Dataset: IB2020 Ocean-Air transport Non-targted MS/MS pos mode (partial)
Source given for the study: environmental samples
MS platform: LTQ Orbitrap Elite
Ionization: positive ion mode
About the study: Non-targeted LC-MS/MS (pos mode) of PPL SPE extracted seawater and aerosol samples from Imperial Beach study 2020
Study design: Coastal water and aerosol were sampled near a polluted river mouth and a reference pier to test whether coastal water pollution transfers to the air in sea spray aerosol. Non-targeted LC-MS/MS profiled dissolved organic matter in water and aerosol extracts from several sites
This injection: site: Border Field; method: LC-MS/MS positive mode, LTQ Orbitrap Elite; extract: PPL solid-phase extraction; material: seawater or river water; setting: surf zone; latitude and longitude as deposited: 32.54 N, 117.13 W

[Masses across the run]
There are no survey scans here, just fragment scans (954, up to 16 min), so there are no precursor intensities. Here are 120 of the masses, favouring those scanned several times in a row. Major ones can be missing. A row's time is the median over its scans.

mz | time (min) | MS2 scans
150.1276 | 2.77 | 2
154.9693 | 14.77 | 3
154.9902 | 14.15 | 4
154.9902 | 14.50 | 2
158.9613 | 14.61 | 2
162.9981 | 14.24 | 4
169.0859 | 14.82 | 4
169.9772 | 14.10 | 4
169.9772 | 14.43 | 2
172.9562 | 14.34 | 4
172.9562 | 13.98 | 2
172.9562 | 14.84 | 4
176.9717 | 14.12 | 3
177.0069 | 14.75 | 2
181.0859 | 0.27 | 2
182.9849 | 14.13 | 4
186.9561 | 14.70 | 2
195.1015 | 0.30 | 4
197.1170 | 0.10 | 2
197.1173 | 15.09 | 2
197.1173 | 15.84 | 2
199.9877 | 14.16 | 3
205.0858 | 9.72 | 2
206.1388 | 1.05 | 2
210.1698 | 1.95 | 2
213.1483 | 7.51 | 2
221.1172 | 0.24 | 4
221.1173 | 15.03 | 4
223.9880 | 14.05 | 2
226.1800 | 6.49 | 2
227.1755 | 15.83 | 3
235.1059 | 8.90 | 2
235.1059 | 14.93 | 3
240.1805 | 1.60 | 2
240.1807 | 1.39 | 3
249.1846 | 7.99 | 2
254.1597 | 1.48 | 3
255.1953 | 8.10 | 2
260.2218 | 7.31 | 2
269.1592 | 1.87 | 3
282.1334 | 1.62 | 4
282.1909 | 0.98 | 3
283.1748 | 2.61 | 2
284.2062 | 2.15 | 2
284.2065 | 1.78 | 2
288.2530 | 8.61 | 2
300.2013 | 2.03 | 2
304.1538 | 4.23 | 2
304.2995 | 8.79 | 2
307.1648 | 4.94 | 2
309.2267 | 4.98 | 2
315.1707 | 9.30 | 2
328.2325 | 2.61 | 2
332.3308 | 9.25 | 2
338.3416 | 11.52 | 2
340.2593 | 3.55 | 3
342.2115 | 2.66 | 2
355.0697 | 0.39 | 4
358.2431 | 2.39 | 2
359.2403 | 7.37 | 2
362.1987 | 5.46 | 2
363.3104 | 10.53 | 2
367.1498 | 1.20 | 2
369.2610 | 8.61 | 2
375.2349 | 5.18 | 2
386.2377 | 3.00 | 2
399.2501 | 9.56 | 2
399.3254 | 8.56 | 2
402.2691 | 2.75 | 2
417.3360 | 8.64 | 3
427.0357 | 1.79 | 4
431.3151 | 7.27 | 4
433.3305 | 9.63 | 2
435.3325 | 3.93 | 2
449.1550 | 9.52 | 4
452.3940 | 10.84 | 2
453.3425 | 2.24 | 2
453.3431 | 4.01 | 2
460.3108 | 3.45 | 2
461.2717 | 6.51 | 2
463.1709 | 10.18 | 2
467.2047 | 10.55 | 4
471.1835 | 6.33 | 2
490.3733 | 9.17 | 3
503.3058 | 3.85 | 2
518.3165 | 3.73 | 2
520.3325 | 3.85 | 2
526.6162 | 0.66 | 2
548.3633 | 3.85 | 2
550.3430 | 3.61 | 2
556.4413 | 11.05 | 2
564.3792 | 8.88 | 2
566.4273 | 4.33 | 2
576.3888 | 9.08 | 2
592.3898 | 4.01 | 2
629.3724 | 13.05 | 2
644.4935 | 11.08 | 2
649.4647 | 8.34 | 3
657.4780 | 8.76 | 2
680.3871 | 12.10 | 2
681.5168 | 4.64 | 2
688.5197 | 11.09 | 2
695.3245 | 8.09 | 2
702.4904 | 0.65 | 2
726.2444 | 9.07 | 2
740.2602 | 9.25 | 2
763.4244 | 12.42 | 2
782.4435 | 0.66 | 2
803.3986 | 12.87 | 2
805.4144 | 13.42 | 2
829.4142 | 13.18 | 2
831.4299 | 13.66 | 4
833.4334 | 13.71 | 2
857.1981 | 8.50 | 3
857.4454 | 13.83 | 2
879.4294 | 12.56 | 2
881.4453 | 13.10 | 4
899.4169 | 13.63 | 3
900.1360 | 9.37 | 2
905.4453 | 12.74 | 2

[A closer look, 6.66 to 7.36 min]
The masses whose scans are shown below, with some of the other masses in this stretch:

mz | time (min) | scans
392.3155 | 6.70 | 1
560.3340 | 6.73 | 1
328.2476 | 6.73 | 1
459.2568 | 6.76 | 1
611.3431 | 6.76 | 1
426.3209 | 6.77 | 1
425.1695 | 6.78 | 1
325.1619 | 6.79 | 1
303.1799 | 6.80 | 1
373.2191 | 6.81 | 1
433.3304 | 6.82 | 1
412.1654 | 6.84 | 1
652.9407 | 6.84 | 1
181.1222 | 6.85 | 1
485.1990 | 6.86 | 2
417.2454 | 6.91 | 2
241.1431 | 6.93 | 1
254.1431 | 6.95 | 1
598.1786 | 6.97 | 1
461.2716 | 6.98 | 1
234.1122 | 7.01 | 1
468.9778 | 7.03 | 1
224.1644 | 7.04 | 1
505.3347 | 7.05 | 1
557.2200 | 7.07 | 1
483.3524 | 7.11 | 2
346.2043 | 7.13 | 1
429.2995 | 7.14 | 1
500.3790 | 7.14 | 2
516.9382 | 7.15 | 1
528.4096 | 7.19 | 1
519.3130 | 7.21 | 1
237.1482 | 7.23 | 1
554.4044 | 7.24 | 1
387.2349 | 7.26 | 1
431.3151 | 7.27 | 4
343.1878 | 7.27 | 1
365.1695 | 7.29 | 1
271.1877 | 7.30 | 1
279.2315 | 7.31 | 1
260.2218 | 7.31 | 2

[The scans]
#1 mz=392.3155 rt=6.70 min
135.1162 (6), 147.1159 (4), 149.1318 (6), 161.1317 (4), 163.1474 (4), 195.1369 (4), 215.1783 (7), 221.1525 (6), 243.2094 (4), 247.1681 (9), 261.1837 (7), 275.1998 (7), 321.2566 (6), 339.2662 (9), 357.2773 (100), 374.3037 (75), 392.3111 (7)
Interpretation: [M+H]+ of C24H41NO3; a weak lead is CC(CCC(=O)O)C1CCC2C3C(O)CC4CC(N)CCC4(C)C3CCC12C or something close to it. Estimated probability 0.50. Likely class: Steroids and steroid derivatives.
Ranked candidates for C24H41NO3 [M+H]+:
  CC(CCC(=O)O)C1CCC2C3C(O)CC4CC(N)CCC4(C)C3CCC12C 0.11
  CC(CCC(=O)O)C1CCC2C3CCC4CC(N)CCC4(C)C3CC(O)C12C 0.08
  none of these 0.81
Assigned peaks:
  m/z 135.1162 C10H15+
  m/z 147.1159 C11H15+
  m/z 149.1318 C11H17+
  m/z 161.1317 C12H17+
  m/z 163.1474 C12H19+
  m/z 195.1369 C12H19O2+
  m/z 215.1783 C16H23+
  m/z 221.1525 C14H21O2+
  m/z 243.2094 C18H27+
  m/z 247.1681 C16H23O2+
  m/z 261.1837 C17H25O2+
  m/z 275.1998 C18H27O2+
  m/z 321.2566 C24H33+
  m/z 339.2662 C24H35O+
  m/z 357.2773 C24H37O2+
  m/z 374.3037 C24H40NO2+
  m/z 392.3111 C24H42NO3+ precursor

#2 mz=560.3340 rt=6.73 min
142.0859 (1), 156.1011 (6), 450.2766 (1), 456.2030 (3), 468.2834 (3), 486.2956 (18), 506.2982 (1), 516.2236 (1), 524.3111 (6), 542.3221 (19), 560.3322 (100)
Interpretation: Losses from the precursor: H2O to 542.3221, 2 H2O to 524.3111. Formula candidates: C33H47NNaO5+ 0.51. If right, neutral C33H47NO5, [M+Na]+. Under C33H47NNaO5+: assigned ions: 542.3221 C33H45NNaO4+, 486.2956 C30H41NNaO3+, 450.2766 C32H36NO+, 156.1011 C8H14NO2+, 142.0859 C7H12NO2+.

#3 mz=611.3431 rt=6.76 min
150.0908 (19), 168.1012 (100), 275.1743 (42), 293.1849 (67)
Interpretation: Composition C33H47N4O7+; not identified further. This scan alone may not settle the call. Estimated probability 0.97.
Assigned peaks:
  m/z 150.0908 C9H12NO+
  m/z 168.1012 C9H14NO2+
  m/z 275.1743 C16H23N2O2+
  m/z 293.1849 C16H25N2O3+

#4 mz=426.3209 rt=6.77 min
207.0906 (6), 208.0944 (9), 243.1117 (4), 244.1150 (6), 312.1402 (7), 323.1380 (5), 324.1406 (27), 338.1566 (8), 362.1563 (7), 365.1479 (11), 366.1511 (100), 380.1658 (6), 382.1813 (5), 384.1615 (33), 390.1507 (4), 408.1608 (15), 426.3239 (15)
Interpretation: Composition C24H44NO5+; not identified further. This scan alone may not settle the call. Some main peaks are unassigned, so the spectrum may be mixed.

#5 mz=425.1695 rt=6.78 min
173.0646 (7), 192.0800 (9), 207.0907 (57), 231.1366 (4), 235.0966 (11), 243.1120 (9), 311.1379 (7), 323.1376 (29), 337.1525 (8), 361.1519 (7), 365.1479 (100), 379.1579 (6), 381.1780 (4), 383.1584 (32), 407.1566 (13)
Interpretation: Losses from the precursor: H2O to 407.1566, C2H2O to 383.1584, C2H4O2 to 365.1479.

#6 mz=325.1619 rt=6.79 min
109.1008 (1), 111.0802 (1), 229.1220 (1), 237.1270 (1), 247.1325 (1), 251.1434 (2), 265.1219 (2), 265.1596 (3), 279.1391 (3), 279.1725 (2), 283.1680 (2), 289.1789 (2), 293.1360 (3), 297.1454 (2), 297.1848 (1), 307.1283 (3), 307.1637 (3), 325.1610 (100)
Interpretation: Best ion formula, uncertain: C15H26NaO6+. Another ion of the same compound would help confirm this.

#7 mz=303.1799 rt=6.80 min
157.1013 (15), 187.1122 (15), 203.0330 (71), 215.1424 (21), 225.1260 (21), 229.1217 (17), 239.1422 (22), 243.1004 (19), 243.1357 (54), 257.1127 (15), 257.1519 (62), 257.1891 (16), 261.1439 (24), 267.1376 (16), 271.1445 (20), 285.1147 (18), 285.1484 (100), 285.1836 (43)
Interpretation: Best ion formula, uncertain: C15H27O6+.

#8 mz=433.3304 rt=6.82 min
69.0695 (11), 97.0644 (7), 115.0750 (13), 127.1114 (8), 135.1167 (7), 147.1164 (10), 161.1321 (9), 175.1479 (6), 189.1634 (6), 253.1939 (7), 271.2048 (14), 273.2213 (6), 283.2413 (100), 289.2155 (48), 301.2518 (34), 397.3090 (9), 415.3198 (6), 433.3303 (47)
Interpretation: Composition C27H45O4+; not identified further. Estimated probability 1.00.
Assigned peaks:
  m/z 69.0695 C5H9+
  m/z 97.0644 C6H9O+
  m/z 115.0750 C6H11O2+
  m/z 127.1114 C8H15O+
  m/z 135.1167 C10H15+
  m/z 147.1164 C11H15+
  m/z 161.1321 C12H17+
  m/z 175.1479 C13H19+
  m/z 189.1634 C14H21+
  m/z 271.2048 C19H27O+
  m/z 283.2413 C21H31+
  m/z 289.2155 C19H29O2+
  m/z 301.2518 C21H33O+
  m/z 397.3090 C27H41O2+
  m/z 415.3198 C27H43O3+
  m/z 433.3303 C27H45O4+ precursor

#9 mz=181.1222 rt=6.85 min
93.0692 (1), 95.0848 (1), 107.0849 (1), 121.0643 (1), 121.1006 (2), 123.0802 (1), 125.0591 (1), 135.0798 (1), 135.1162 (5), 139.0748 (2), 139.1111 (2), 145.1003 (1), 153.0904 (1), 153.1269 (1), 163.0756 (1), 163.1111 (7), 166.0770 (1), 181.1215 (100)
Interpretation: Composition C11H17O2+; not identified further. Estimated probability 1.00.
Ranked candidates for C11H16O2 [M+H]+:
  Dihydroactinidiolide, CC1(C)CCCC2(C)OC(=O)C=C12 0.26
  4,4-dimethyl-2-(2-oxopropyl)cyclohex-2-en-1-one, CC(=O)CC1=CC(C)(C)CCC1=O 0.03
  none of these 0.71
Assigned peaks:
  m/z 93.0692 C7H9+
  m/z 95.0848 C7H11+
  m/z 107.0849 C8H11+
  m/z 121.0643 C8H9O+
  m/z 121.1006 C9H13+
  m/z 123.0802 C8H11O+
  m/z 125.0591 C7H9O2+
  m/z 135.0798 C9H11O+
  m/z 135.1162 C10H15+
  m/z 139.0748 C8H11O2+
  m/z 139.1111 C9H15O+
  m/z 145.1003 C11H13+
  m/z 153.0904 C9H13O2+
  m/z 153.1269 C10H17O+
  m/z 163.1111 C11H15O+
  m/z 181.1215 C11H17O2+ precursor

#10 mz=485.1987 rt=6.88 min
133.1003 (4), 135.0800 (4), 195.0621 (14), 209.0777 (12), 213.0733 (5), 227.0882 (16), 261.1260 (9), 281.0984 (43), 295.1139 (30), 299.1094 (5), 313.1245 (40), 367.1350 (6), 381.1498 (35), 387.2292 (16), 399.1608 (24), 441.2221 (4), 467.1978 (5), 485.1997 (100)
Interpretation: C21H34NaO11+; most likely C21H34O11 as [M+Na]+. No structure assigned. Estimated probability 0.94. Likely class: Carboxylic acids and derivatives.
Ranked candidates for C21H34O11 [M+Na]+:
  COC(=O)CC(C)OC(=O)CC(C)OC(=O)CC(C)OC(=O)CC(C)OC(=O)CC(C)O (in silico) 0.20
  none of these 0.80
Assigned peaks:
  m/z 133.1003 C10H13+
  m/z 135.0800 C9H11O+
  m/z 195.0621 C8H12NaO4+
  m/z 209.0777 C9H14NaO4+
  m/z 213.0733 C8H14NaO5+
  m/z 227.0882 C9H16NaO5+
  m/z 261.1260 C19H17O+
  m/z 281.0984 C12H18NaO6+
  m/z 295.1139 C13H20NaO6+
  m/z 299.1094 C12H20NaO7+
  m/z 313.1245 C13H22NaO7+
  m/z 367.1350 C16H24NaO8+
  m/z 381.1498 C17H26NaO8+
  m/z 399.1608 C17H28NaO9+
  m/z 485.1997 C21H34NaO11+ precursor

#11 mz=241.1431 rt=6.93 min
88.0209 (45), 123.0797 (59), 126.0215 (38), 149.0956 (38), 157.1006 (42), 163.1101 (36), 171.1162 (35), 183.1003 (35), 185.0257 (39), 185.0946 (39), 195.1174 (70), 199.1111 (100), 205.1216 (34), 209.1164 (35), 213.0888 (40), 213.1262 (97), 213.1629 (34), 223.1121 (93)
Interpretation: Best ion formula, uncertain: C13H21O4+. This scan alone may not settle the call.

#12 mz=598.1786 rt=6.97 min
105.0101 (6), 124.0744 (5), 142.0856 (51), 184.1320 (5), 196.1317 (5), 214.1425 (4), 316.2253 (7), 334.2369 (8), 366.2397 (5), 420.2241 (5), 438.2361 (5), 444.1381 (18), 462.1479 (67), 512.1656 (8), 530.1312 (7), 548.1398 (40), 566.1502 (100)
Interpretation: Losses from the precursor: CH4O to 566.1502. Small ions: 142.0856 C7H12NO2+.

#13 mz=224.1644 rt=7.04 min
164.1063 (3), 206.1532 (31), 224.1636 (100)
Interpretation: C13H22NO2+; most likely C13H21NO2 as [M+H]+. No structure assigned. Estimated probability 0.87.
Assigned peaks:
  m/z 164.1063 C10H14NO+
  m/z 206.1532 C13H20NO+
  m/z 224.1636 C13H22NO2+ precursor

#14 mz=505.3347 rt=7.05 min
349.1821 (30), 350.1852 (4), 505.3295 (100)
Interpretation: Best ion formula, uncertain: C24H50NaO9+. Estimated probability 0.69.
Assigned peaks:
  m/z 349.1821 C14H30NaO8+
  m/z 505.3295 C24H50NaO9+ precursor

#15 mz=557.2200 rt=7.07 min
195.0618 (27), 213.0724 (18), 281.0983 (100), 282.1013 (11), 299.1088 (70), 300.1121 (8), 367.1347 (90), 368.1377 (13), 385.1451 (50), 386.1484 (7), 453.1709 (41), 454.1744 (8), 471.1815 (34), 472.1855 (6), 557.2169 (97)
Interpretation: Likely CC(O)CC(=O)OC(C)CC(=O)OC(C)CC(=O)OC(C)CC(=O)OC(C)CC(=O)OC(C)CC(=O)O (C24H38O13, [M+Na]+). Estimated probability 0.79.
Ranked candidates for C24H38O13 [M+Na]+:
  CC(O)CC(=O)OC(C)CC(=O)OC(C)CC(=O)OC(C)CC(=O)OC(C)CC(=O)OC(C)CC(=O)O 0.79
  none of these 0.21
Assigned peaks:
  m/z 195.0618 C8H12NaO4+
  m/z 213.0724 C8H14NaO5+
  m/z 281.0983 C12H18NaO6+
  m/z 299.1088 C12H20NaO7+
  m/z 367.1347 C16H24NaO8+
  m/z 385.1451 C16H26NaO9+
  m/z 453.1709 C20H30NaO10+
  m/z 471.1815 C20H32NaO11+
  m/z 557.2169 C24H38NaO13+ precursor

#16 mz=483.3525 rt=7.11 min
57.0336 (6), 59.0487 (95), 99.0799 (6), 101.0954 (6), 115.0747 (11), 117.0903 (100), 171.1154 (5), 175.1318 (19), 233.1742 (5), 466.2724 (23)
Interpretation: [M+H]+ of C24H50O9. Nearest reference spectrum PPG (8), CC(O)COC(C)COC(C)COC(C)COC(C)COC(C)COC(C)COC(C)CO; the fit is partial, so an isomer is as likely. Belongs to Organic oxygen compounds > Organooxygen compounds.
Assigned peaks:
  m/z 57.0336 C3H5O+
  m/z 59.0487 C3H7O+
  m/z 99.0799 C6H11O+
  m/z 101.0954 C6H13O+
  m/z 115.0747 C6H11O2+
  m/z 117.0903 C6H13O2+
  m/z 175.1318 C9H19O3+
  m/z 233.1742 C12H25O4+

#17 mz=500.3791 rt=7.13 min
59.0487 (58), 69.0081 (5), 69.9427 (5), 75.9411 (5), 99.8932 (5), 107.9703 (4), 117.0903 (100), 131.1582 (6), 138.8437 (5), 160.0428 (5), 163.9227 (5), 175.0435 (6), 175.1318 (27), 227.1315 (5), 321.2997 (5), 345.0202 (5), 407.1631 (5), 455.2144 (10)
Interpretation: Elutes with scan 16, and the two masses fit one molecule, C24H50O9, as [M+H]+ there and [M+NH4]+ here. [M+NH4]+ of C24H50O9; a weak lead is PPG (8), CC(O)COC(C)COC(C)COC(C)COC(C)COC(C)COC(C)COC(C)CO or something close to it. Estimated probability 0.54. Likely class: Organooxygen compounds. This scan alone may not settle the call.
Ranked candidates for C24H50O9 [M+NH4]+:
  PPG (8), CC(O)COC(C)COC(C)COC(C)COC(C)COC(C)COC(C)COC(C)CO 0.17
  CC(O)COC(C)COC(C)COC(C)COCC(C)OCC(C)OCC(C)OCC(C)O 0.03
  none of these 0.80
Assigned peaks:
  m/z 59.0487 C3H7O+
  m/z 117.0903 C6H13O2+
  m/z 175.1318 C9H19O3+

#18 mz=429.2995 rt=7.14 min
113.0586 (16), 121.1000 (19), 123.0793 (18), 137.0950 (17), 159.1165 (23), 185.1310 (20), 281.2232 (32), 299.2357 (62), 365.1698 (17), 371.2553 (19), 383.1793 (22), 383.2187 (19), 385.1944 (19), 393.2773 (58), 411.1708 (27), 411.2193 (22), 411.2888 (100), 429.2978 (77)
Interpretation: Composition C27H41O4+; not identified further. Estimated probability 0.99.
Assigned peaks:
  m/z 113.0586 C6H9O2+
  m/z 121.1000 C9H13+
  m/z 123.0793 C8H11O+
  m/z 137.0950 C9H13O+
  m/z 159.1165 C12H15+
  m/z 185.1310 C14H17+
  m/z 299.2357 C21H31O+
  m/z 371.2553 C24H35O3+
  m/z 393.2773 C27H37O2+
  m/z 411.2888 C27H39O3+
  m/z 429.2978 C27H41O4+ precursor

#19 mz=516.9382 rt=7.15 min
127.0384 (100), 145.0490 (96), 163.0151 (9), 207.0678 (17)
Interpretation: Small ions: 145.0490 C6H9O4+, 127.0384 C6H7O3+.

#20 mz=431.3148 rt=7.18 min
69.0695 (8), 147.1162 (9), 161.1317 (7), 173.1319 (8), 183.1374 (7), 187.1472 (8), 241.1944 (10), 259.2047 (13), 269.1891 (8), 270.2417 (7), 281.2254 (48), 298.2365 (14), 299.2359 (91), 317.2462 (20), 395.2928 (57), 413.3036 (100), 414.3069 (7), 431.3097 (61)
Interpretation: [M+H]+ of C27H42O4. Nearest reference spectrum Hecogenin, CC1CCC2(OC1)OC1CC3C4CCC5CC(O)CCC5(C)C4CC(=O)C3(C)C1C2C; the fit is partial, so an isomer is as likely.
Assigned peaks:
  m/z 69.0695 C5H9+
  m/z 147.1162 C11H15+
  m/z 173.1319 C13H17+
  m/z 187.1472 C14H19+
  m/z 281.2254 C21H29+
  m/z 299.2359 C21H31O+
  m/z 317.2462 C21H33O2+
  m/z 395.2928 C27H39O2+
  m/z 413.3036 C27H41O3+
  m/z 431.3097 C27H43O4+ precursor

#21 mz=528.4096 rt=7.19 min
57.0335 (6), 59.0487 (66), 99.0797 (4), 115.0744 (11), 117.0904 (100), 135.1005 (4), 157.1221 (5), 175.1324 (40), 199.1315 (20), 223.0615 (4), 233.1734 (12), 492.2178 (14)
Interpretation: C26H58NO9+; most likely C26H54O9 as [M+NH4]+. No structure assigned. Estimated probability 0.91.
Ranked candidates for C26H54O9 [M+NH4]+:
  CCOC(C)COC(C)COC(C)COC(C)COC(C)COC(C)COC(C)COC(C)CO 0.35
  CCOCC(C)OCC(C)OCC(C)OCC(C)OCC(C)OCC(C)OCC(C)OCC(C)O 0.19
  none of these 0.46
Assigned peaks:
  m/z 57.0335 C3H5O+
  m/z 59.0487 C3H7O+
  m/z 99.0797 C6H11O+
  m/z 115.0744 C6H11O2+
  m/z 117.0904 C6H13O2+
  m/z 135.1005 C6H15O3+
  m/z 157.1221 C9H17O2+
  m/z 175.1324 C9H19O3+
  m/z 199.1315 C11H19O3+
  m/z 233.1734 C12H25O4+

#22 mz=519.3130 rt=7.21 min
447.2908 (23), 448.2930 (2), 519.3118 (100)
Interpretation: C24H48NaO10+; most likely C24H48O10 as [M+Na]+. No structure assigned. Estimated probability 0.76.
Ranked candidates for C24H48O10 [M+Na]+:
  CCCCCCCOCCOCCOCCOCCOCCOCCOCCOCCC(=O)O 0.49
  none of these 0.51
Assigned peaks:
  m/z 447.2908 C21H44NaO8+
  m/z 519.3118 C24H48NaO10+ precursor

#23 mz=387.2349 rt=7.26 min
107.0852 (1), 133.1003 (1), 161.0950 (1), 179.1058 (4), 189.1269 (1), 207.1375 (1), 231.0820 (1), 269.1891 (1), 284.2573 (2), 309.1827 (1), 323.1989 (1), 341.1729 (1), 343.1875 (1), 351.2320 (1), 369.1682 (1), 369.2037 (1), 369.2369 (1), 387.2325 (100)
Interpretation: Composition C18H36NaO7+; not identified further. Another ion of the same compound would help confirm this.

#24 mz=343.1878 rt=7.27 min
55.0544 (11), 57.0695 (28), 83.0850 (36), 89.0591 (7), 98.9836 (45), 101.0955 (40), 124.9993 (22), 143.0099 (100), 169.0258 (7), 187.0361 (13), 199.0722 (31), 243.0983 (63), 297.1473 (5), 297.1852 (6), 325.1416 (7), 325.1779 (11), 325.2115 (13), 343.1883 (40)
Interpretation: C14H32O7P+; most likely C14H31O7P as [M+H]+. No structure assigned. Estimated probability 0.95. Likely class: Organic phosphoric acids and derivatives.
Assigned peaks:
  m/z 55.0544 C4H7+
  m/z 57.0695 C4H9+
  m/z 83.0850 C6H11+
  m/z 89.0591 C4H9O2+
  m/z 98.9836 H4O4P+
  m/z 101.0955 C6H13O+
  m/z 124.9993 C2H6O4P+
  m/z 143.0099 C2H8O5P+
  m/z 169.0258 C4H10O5P+
  m/z 187.0361 C4H12O6P+
  m/z 199.0722 C6H16O5P+
  m/z 243.0983 C8H20O6P+
  m/z 343.1883 C14H32O7P+ precursor

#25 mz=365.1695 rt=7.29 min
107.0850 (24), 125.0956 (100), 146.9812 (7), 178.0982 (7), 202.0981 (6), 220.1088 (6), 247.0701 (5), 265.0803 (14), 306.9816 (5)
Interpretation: Comes out with scan 24, and together they fit one molecule, C14H31O7P, as [M+H]+ there and [M+Na]+ here. So this ion is probably C14H31NaO7P+.
Ranked candidates for C14H31O7P [M+Na]+:
  bis(2-butoxyethyl) 2-hydroxyethyl phosphate, CCCCOCCOP(=O)(OCCO)OCCOCCCC 0.31
  none of these 0.69
Assigned peaks:
  m/z 107.0850 C8H11+
  m/z 125.0956 C8H13O+
  m/z 146.9812 C2H5NaO4P+
  m/z 247.0701 C8H17NaO5P+
  m/z 265.0803 C8H19NaO6P+

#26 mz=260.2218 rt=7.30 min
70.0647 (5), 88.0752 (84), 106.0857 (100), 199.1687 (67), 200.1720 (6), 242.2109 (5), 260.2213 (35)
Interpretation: Likely N,N-bis(2-hydroxyethyl)decanamide, CCCCCCCCCC(=O)N(CCO)CCO (C14H29NO3, [M+H]+). Estimated probability 0.77.
Ranked candidates for C14H29NO3 [M+H]+:
  N,N-bis(2-hydroxyethyl)decanamide, CCCCCCCCCC(=O)N(CCO)CCO 0.77
  none of these 0.23
Assigned peaks:
  m/z 70.0647 C4H8N+
  m/z 88.0752 C4H10NO+
  m/z 106.0857 C4H12NO2+ (piece *N(CCO)CCO)
  m/z 199.1687 C12H23O2+
  m/z 242.2109 C14H28NO2+
  m/z 260.2213 C14H30NO3+ precursor

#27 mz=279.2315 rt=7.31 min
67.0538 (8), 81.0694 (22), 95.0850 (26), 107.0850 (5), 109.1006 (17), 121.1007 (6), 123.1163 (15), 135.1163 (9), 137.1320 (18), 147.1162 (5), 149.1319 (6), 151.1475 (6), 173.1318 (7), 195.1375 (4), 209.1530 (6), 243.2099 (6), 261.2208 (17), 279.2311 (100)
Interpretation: Likely the lipid FA 18:3 (C18H30O2, [M+H]+). Estimated probability 0.81.
Assigned peaks:
  m/z 67.0538 C5H7+
  m/z 81.0694 C6H9+
  m/z 95.0850 C7H11+
  m/z 107.0850 C8H11+
  m/z 109.1006 C8H13+
  m/z 121.1007 C9H13+
  m/z 123.1163 C9H15+
  m/z 135.1163 C10H15+
  m/z 137.1320 C10H17+
  m/z 147.1162 C11H15+
  m/z 149.1319 C11H17+
  m/z 151.1475 C11H19+
  m/z 195.1375 C12H19O2+
  m/z 209.1530 C13H21O2+
  m/z 243.2099 C18H27+
  m/z 261.2208 C18H29O+
  m/z 279.2311 C18H31O2+ precursor

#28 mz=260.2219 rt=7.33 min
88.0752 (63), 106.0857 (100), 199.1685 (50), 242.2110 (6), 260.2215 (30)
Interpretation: Likely N,N-bis(2-hydroxyethyl)decanamide, CCCCCCCCCC(=O)N(CCO)CCO (C14H29NO3, [M+H]+). Estimated probability 0.77.
Ranked candidates for C14H29NO3 [M+H]+:
  N,N-bis(2-hydroxyethyl)decanamide, CCCCCCCCCC(=O)N(CCO)CCO 0.77
  none of these 0.23
Assigned peaks:
  m/z 88.0752 C4H10NO+
  m/z 106.0857 C4H12NO2+ (piece *N(CCO)CCO)
  m/z 199.1685 C12H23O2+
  m/z 242.2110 C14H28NO2+
  m/z 260.2215 C14H30NO3+ precursor

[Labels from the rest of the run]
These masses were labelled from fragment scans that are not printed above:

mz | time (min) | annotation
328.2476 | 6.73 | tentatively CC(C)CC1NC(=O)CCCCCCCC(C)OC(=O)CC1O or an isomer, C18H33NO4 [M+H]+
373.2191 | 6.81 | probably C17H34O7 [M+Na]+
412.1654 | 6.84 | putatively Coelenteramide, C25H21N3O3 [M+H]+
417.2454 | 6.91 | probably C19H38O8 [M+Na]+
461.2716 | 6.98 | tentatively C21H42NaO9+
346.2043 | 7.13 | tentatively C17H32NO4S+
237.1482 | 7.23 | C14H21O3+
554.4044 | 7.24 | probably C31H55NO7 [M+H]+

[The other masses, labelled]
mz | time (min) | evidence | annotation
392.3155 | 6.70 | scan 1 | tentatively CC(CCC(=O)O)C1CCC2C3C(O)CC4CC(N)CCC4(C)C3CCC12C or an isomer, C24H41NO3 [M+H]+
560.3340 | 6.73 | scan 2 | unlabelled
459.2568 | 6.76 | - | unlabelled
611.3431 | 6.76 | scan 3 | probably C33H47N4O7+
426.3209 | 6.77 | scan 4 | probably C24H44NO5+ (the spectrum may be mixed)
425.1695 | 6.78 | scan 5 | unlabelled
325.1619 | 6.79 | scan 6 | tentatively C15H26NaO6+
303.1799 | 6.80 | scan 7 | tentatively C15H27O6+
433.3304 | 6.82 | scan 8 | C27H45O4+
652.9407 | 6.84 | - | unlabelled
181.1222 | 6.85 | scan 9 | C11H17O2+
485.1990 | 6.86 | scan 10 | probably C21H34O11 [M+Na]+
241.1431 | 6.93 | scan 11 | tentatively C13H21O4+
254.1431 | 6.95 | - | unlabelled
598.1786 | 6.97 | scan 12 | unlabelled
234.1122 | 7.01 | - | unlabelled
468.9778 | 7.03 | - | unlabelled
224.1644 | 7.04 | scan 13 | probably C13H21NO2 [M+H]+
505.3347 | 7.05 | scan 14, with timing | probably [M+Na]+ of the molecule that gives 483.3524 (tentatively PPG (8) or an isomer), usually a lab contaminant
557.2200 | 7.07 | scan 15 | likely CC(O)CC(=O)OC(C)CC(=O)OC(C)CC(=O)OC(C)CC(=O)OC(C)CC(=O)OC(C)CC(=O)O, C24H38O13 [M+Na]+, usually a lab contaminant
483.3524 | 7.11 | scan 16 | tentatively PPG (8) or an isomer, C24H50O9 [M+H]+, usually a lab contaminant
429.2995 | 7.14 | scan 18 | C27H41O4+
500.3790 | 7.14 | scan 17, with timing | probably [M+NH4]+ of the molecule that gives 483.3524 (tentatively PPG (8) or an isomer), usually a lab contaminant
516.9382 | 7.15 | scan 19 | unlabelled
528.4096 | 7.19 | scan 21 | probably C26H54O9 [M+NH4]+
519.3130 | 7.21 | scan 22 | probably C24H48O10 [M+Na]+
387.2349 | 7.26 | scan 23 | probably C18H36NaO7+
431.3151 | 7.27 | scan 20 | tentatively Hecogenin or an isomer, C27H42O4 [M+H]+
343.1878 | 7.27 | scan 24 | probably C14H31O7P [M+H]+
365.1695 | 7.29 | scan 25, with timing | probably [M+Na]+ of the molecule that gives 343.1878 (C14H31O7P)
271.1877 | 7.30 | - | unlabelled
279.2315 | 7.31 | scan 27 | likely FA 18:3, C18H30O2 [M+H]+
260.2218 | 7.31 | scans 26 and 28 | likely N,N-bis(2-hydroxyethyl)decanamide, C14H29NO3 [M+H]+, usually a lab contaminant

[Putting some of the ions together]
- At 7.11 min, 3 masses probably come from one molecule, tentatively PPG (8) or an isomer (C24H50O9), usually a lab contaminant: 483.3524 [M+H]+, 505.3347 [M+Na]+ and 500.3790 [M+NH4]+.
- At 7.27 min, 2 masses probably come from one molecule, C14H31O7P: 343.1878 [M+H]+ and 365.1695 [M+Na]+.